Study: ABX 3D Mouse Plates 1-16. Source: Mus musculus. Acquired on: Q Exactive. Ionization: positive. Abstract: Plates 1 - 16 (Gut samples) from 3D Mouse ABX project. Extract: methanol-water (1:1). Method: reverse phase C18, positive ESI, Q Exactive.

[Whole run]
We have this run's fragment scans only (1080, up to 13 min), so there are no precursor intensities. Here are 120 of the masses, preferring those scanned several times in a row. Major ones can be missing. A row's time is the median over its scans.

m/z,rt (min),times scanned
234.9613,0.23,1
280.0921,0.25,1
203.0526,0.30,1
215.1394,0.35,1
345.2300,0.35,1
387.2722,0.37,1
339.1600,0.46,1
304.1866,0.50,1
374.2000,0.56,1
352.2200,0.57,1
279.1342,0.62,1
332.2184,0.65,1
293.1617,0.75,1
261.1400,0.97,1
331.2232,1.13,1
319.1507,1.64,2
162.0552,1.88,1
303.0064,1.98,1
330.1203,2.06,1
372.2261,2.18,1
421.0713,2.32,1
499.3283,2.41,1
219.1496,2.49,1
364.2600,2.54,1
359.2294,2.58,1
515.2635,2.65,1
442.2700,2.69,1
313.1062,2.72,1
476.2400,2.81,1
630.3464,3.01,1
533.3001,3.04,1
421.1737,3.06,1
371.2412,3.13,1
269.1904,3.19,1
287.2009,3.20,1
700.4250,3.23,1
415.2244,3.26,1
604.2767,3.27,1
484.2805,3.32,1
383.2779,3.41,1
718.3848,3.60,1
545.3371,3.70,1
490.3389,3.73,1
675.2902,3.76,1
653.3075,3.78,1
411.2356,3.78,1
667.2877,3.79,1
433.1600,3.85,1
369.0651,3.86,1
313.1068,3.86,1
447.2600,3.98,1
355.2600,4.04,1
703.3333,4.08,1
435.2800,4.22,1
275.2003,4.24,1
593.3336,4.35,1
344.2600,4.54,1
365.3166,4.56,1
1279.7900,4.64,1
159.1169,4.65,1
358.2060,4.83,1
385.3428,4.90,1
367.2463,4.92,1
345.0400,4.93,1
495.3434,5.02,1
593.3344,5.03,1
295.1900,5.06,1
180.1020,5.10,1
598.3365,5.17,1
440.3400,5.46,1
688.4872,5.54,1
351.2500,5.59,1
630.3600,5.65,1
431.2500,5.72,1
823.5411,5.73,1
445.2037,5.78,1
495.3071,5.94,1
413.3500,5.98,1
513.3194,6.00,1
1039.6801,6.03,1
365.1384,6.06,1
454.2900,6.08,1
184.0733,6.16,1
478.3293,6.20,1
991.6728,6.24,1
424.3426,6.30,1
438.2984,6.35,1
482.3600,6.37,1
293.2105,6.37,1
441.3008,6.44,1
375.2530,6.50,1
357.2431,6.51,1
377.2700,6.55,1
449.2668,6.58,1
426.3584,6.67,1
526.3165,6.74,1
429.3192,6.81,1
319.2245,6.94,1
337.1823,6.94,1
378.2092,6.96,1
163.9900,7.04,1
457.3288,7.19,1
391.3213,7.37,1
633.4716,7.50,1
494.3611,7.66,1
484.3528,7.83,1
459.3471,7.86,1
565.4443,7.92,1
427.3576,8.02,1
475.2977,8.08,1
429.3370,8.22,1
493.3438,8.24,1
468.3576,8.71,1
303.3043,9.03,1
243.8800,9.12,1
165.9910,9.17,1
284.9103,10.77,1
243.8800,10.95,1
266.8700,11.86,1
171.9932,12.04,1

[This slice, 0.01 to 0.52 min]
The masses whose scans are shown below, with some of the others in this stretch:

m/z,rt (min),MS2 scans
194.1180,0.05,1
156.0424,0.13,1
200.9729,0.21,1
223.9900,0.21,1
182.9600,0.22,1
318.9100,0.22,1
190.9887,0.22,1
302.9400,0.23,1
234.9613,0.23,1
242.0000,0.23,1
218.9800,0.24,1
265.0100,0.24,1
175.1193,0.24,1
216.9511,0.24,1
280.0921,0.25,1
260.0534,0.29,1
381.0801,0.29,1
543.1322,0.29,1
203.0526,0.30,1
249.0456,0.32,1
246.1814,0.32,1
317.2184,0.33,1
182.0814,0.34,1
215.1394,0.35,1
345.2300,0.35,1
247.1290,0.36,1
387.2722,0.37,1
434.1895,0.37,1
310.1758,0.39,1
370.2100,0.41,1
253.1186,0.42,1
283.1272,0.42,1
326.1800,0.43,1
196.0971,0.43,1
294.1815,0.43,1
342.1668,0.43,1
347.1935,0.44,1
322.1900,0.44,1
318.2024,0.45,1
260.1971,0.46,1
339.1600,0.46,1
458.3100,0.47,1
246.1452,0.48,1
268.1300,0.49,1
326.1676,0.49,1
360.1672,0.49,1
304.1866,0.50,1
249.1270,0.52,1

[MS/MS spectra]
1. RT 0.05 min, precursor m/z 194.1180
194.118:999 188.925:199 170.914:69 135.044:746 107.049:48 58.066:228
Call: Tentatively (4-carboxyphenyl)methyl-trimethylazanium, C[N+](C)(C)Cc1ccc(C(=O)O)cc1 or a related isomer (C11H16NO2, [M]+). (p = 0.52). Likely class: Benzene and substituted derivatives.
Chance of each structure for C11H16NO2 [M]+: (4-carboxyphenyl)methyl-trimethylazanium, C[N+](C)(C)Cc1ccc(C(=O)O)cc1 0.39; (3-carboxyphenyl)methyl-trimethylazanium, C[N+](C)(C)Cc1cccc(C(=O)O)c1 0.03; other 0.58
Annotated peaks: 194.118: C11H16NO2+ (precursor); 135.044: C8H7O2+ (loss of C3H9N); 107.049: C7H7O+ (loss of C4H9NO); 58.066: C3H8N+

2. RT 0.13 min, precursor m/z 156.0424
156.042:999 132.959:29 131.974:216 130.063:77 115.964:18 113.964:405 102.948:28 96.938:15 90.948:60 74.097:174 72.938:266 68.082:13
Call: Reads as inorganic or metal-containing ion. This scan alone may not settle the call. (p = 0.78)

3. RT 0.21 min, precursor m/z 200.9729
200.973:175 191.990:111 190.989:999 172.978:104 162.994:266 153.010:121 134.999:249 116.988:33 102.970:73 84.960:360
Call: Probably not a sample metabolite as such: calcium adduct ion, CaC8H3NO3+. (p = 0.93)

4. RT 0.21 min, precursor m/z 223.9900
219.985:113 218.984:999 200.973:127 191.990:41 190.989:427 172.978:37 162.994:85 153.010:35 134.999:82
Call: Reads as metal adduct ion. (p = 0.58)

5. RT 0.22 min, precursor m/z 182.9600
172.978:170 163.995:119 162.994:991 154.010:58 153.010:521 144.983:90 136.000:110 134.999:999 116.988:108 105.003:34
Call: Probably not a sample metabolite as such: calcium adduct ion, CaC6H2NO2Na+. (p = 0.59)

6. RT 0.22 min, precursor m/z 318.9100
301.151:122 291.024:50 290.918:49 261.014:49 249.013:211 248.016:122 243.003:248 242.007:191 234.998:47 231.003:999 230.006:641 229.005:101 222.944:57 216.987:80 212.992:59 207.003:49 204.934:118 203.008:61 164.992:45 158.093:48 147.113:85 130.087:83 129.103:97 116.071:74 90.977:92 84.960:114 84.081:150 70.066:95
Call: Reads as inorganic or metal-containing ion. This scan alone may not settle the call. (p = 0.78)

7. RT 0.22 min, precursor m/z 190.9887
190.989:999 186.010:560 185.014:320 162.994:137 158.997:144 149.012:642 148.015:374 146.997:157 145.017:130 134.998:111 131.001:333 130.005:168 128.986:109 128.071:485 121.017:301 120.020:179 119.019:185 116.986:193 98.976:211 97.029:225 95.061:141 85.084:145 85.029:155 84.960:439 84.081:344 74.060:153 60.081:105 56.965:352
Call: Best ion formula, uncertain: C6H4N2NaO2S+. Possibly formed in the source. Some main peaks are unassigned, so the spectrum may be mixed.

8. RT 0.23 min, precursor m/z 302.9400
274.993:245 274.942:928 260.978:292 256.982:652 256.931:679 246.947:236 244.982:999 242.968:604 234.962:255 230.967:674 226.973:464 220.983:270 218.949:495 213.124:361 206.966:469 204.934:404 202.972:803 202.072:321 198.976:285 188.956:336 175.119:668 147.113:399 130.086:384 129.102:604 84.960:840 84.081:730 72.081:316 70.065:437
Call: Reads as inorganic or metal-containing ion. (p = 0.65)

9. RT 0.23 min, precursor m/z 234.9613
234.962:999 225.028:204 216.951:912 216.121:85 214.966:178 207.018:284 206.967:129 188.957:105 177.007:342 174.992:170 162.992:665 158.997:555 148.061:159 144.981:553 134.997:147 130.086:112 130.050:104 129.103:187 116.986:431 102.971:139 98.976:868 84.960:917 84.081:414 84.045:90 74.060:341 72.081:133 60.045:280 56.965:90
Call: Reads as inorganic or metal-containing ion. This scan alone may not settle the call. (p = 0.78)

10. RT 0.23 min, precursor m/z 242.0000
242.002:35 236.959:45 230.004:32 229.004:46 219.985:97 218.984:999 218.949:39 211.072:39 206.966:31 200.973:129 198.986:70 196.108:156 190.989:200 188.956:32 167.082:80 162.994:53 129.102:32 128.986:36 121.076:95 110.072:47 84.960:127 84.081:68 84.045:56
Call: Reads as inorganic or metal-containing ion. This scan alone may not settle the call. (p = 0.78)

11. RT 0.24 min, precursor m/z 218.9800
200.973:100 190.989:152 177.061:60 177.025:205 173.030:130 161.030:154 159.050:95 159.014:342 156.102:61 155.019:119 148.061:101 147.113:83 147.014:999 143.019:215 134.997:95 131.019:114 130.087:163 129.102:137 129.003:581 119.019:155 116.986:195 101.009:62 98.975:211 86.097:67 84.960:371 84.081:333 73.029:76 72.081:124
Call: Reads as inorganic or metal-containing ion. This scan alone may not settle the call. (p = 0.78)

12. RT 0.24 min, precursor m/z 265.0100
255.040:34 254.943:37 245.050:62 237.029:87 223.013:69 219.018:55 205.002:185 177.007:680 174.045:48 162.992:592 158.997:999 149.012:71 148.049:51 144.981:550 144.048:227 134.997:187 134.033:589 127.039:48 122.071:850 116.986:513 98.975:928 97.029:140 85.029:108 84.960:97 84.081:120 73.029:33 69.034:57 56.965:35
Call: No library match. No formula scored well. By mass alone: 97.029 C5H5O2+, 85.029 C4H5O2+, 69.034 C4H5O+.

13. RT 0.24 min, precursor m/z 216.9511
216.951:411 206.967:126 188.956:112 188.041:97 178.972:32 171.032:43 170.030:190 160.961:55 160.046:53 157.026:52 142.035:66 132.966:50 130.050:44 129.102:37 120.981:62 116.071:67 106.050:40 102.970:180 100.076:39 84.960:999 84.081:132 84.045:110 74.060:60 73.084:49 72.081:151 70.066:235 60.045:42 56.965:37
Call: Reads as inorganic or metal-containing ion. This scan alone may not settle the call. (p = 0.78)

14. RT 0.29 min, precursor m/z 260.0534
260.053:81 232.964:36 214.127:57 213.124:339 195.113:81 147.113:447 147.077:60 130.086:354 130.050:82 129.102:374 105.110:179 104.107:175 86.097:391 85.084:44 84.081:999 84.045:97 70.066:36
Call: Best ion formula, uncertain: C6H15NO8P+. The call may need more than this one scan. (p = 0.79).
Chance of each structure for C6H14NO8P [M+H]+: glycero-3-phosphoserine, NC(COP(=O)(O)OCC(O)CO)C(=O)O 0.52; NC(COP(=O)(O)OC(CO)CO)C(=O)O 0.03; other 0.45
Annotated peaks: 260.053: C6H15NO8P+ (precursor); 130.086: C6H12NO2+; 130.050: C5H8NO3+; 104.107: C5H14NO+; 86.097: C5H12N+; 84.081: C5H10N+; 84.045: C4H6NO+

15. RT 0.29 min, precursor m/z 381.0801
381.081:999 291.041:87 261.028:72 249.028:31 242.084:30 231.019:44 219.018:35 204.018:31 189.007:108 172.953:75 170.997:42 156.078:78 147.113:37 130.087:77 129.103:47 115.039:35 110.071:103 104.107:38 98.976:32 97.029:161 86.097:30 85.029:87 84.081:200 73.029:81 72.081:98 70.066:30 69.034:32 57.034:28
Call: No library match. No formula scored well. By mass alone: 147.113 C6H15N2O2+, 130.087 C6H12NO2+, 129.103 C6H13N2O+, 115.039 C5H7O3+, 110.071 C5H8N3+, 104.107 C5H14NO+, 97.029 C5H5O2+, 86.097 C5H12N+, 85.029 C4H5O2+, 84.081 C5H10N+, 73.029 C3H5O2+, 72.081 C4H10N+, 70.066 C4H8N+, 69.034 C4H5O+, 57.034 C3H5O+. Commonly read as 110.071 (histidine immonium), 104.107 (choline), 84.081 (lysine or pipecolate immonium), though other structures fit.

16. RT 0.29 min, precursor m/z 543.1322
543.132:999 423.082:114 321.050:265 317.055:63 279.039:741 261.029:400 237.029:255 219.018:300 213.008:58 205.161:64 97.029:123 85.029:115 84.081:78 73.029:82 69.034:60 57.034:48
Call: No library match. No formula scored well. By mass alone: 97.029 C5H5O2+, 85.029 C4H5O2+, 84.081 C5H10N+, 73.029 C3H5O2+, 69.034 C4H5O+, 57.034 C3H5O+.

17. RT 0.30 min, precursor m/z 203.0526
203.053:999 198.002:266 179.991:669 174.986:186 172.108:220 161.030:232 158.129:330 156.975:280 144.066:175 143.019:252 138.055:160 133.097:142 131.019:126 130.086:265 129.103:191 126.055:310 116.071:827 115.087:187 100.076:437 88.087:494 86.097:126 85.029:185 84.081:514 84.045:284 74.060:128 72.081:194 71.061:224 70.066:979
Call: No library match. No formula scored well. By mass alone: 138.055 C7H8NO2+, 126.055 C6H8NO2+, 84.045 C4H6NO+, 71.061 C3H7N2+. Commonly read as 84.045 (glutamate or glutamine fragment), though other structures fit.

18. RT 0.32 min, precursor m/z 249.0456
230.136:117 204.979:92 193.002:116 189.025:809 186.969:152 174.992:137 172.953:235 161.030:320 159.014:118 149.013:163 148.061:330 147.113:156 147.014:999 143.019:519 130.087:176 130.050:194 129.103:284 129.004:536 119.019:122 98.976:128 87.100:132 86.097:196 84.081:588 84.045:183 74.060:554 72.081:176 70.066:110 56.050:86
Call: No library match. No formula scored well. Mass differences fit C2H4O2 to 189.025. By mass alone: 56.050 C3H6N+.

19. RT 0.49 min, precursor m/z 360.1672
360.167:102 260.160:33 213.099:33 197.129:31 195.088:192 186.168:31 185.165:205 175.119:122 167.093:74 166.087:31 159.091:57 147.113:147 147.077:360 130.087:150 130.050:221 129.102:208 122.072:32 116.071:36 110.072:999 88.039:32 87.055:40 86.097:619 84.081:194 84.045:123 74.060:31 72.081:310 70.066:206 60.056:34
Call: Best ion formula, uncertain: C17H22N5O4+. (p = 0.69).
Chance of each structure for C17H21N5O4 [M+H]+: NC(Cc1cnc[nH]1)C(=O)NCC(=O)NC(Cc1ccccc1)C(=O)O 0.17; NCC(=O)NC(Cc1c[nH]cn1)C(=O)NC(Cc1ccccc1)C(=O)O 0.13; other 0.70
Annotated peaks: 360.167: C17H22N5O4+ (precursor); 195.088: C8H11N4O2+; 175.119: C6H15N4O2+; 167.093: C7H11N4O+; 147.113: C6H15N2O2+; 147.077: C5H11N2O3+; 130.087: C6H12NO2+; 130.050: C5H8NO3+; 129.102: C6H13N2O+; 110.072: C5H8N3+; 87.055: C3H7N2O+; 86.097: C5H12N+; 84.081: C5H10N+; 84.045: C4H6NO+; 72.081: C4H10N+; 70.066: C4H8N+

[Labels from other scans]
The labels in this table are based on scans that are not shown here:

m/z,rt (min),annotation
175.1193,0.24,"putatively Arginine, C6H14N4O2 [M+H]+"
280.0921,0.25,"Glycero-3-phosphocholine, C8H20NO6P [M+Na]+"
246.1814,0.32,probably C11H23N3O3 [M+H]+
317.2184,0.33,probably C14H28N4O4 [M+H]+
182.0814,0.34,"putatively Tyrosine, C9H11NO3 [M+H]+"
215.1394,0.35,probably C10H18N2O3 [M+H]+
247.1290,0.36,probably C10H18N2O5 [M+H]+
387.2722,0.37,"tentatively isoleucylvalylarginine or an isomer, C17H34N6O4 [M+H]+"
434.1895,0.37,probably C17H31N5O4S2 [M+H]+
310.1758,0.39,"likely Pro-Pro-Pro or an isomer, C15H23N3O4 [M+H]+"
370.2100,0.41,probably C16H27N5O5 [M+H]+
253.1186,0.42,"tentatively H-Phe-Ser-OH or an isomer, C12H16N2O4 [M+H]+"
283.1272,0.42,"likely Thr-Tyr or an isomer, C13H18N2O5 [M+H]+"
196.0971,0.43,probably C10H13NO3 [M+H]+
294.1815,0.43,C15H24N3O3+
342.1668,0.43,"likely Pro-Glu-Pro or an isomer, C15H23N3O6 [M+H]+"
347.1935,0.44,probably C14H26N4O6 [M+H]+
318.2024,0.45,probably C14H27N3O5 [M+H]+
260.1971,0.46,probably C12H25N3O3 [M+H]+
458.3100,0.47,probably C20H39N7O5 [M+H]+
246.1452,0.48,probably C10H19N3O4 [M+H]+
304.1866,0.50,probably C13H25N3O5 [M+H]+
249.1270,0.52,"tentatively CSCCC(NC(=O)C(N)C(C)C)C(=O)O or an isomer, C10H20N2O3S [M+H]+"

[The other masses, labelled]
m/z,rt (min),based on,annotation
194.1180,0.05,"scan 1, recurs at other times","tentatively (4-carboxyphenyl)methyl-trimethylazanium or an isomer, C11H16NO2 [M]+, usually a lab contaminant (perhaps background, or a peak's tail)"
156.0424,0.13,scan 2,probably an inorganic or metal-containing ion
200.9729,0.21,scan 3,probably a calcium adduct ion
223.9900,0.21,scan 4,probably a metal adduct ion
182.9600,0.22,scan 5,probably a calcium adduct ion
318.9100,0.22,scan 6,probably an inorganic or metal-containing ion
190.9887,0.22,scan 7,tentatively C6H4N2NaO2S+ (the spectrum may be mixed)
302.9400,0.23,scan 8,probably an inorganic or metal-containing ion
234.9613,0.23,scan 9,probably an inorganic or metal-containing ion
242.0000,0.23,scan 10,probably an inorganic or metal-containing ion
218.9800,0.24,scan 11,probably an inorganic or metal-containing ion
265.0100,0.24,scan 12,unassigned
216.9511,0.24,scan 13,probably an inorganic or metal-containing ion
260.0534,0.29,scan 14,tentatively C6H15NO8P+
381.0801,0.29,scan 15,unassigned
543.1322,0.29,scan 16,unassigned
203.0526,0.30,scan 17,unassigned
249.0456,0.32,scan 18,unassigned
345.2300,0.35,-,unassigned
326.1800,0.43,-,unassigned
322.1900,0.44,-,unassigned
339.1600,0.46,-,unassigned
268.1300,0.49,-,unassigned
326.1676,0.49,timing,probably [M+Na]+ of the molecule that gives 304.1866 (C13H25N3O5)
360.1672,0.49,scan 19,tentatively C17H22N5O4+

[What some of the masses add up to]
- At 0.50 min, 2 masses probably come from one molecule, C13H25N3O5: 304.1866 [M+H]+ and 326.1676 [M+Na]+.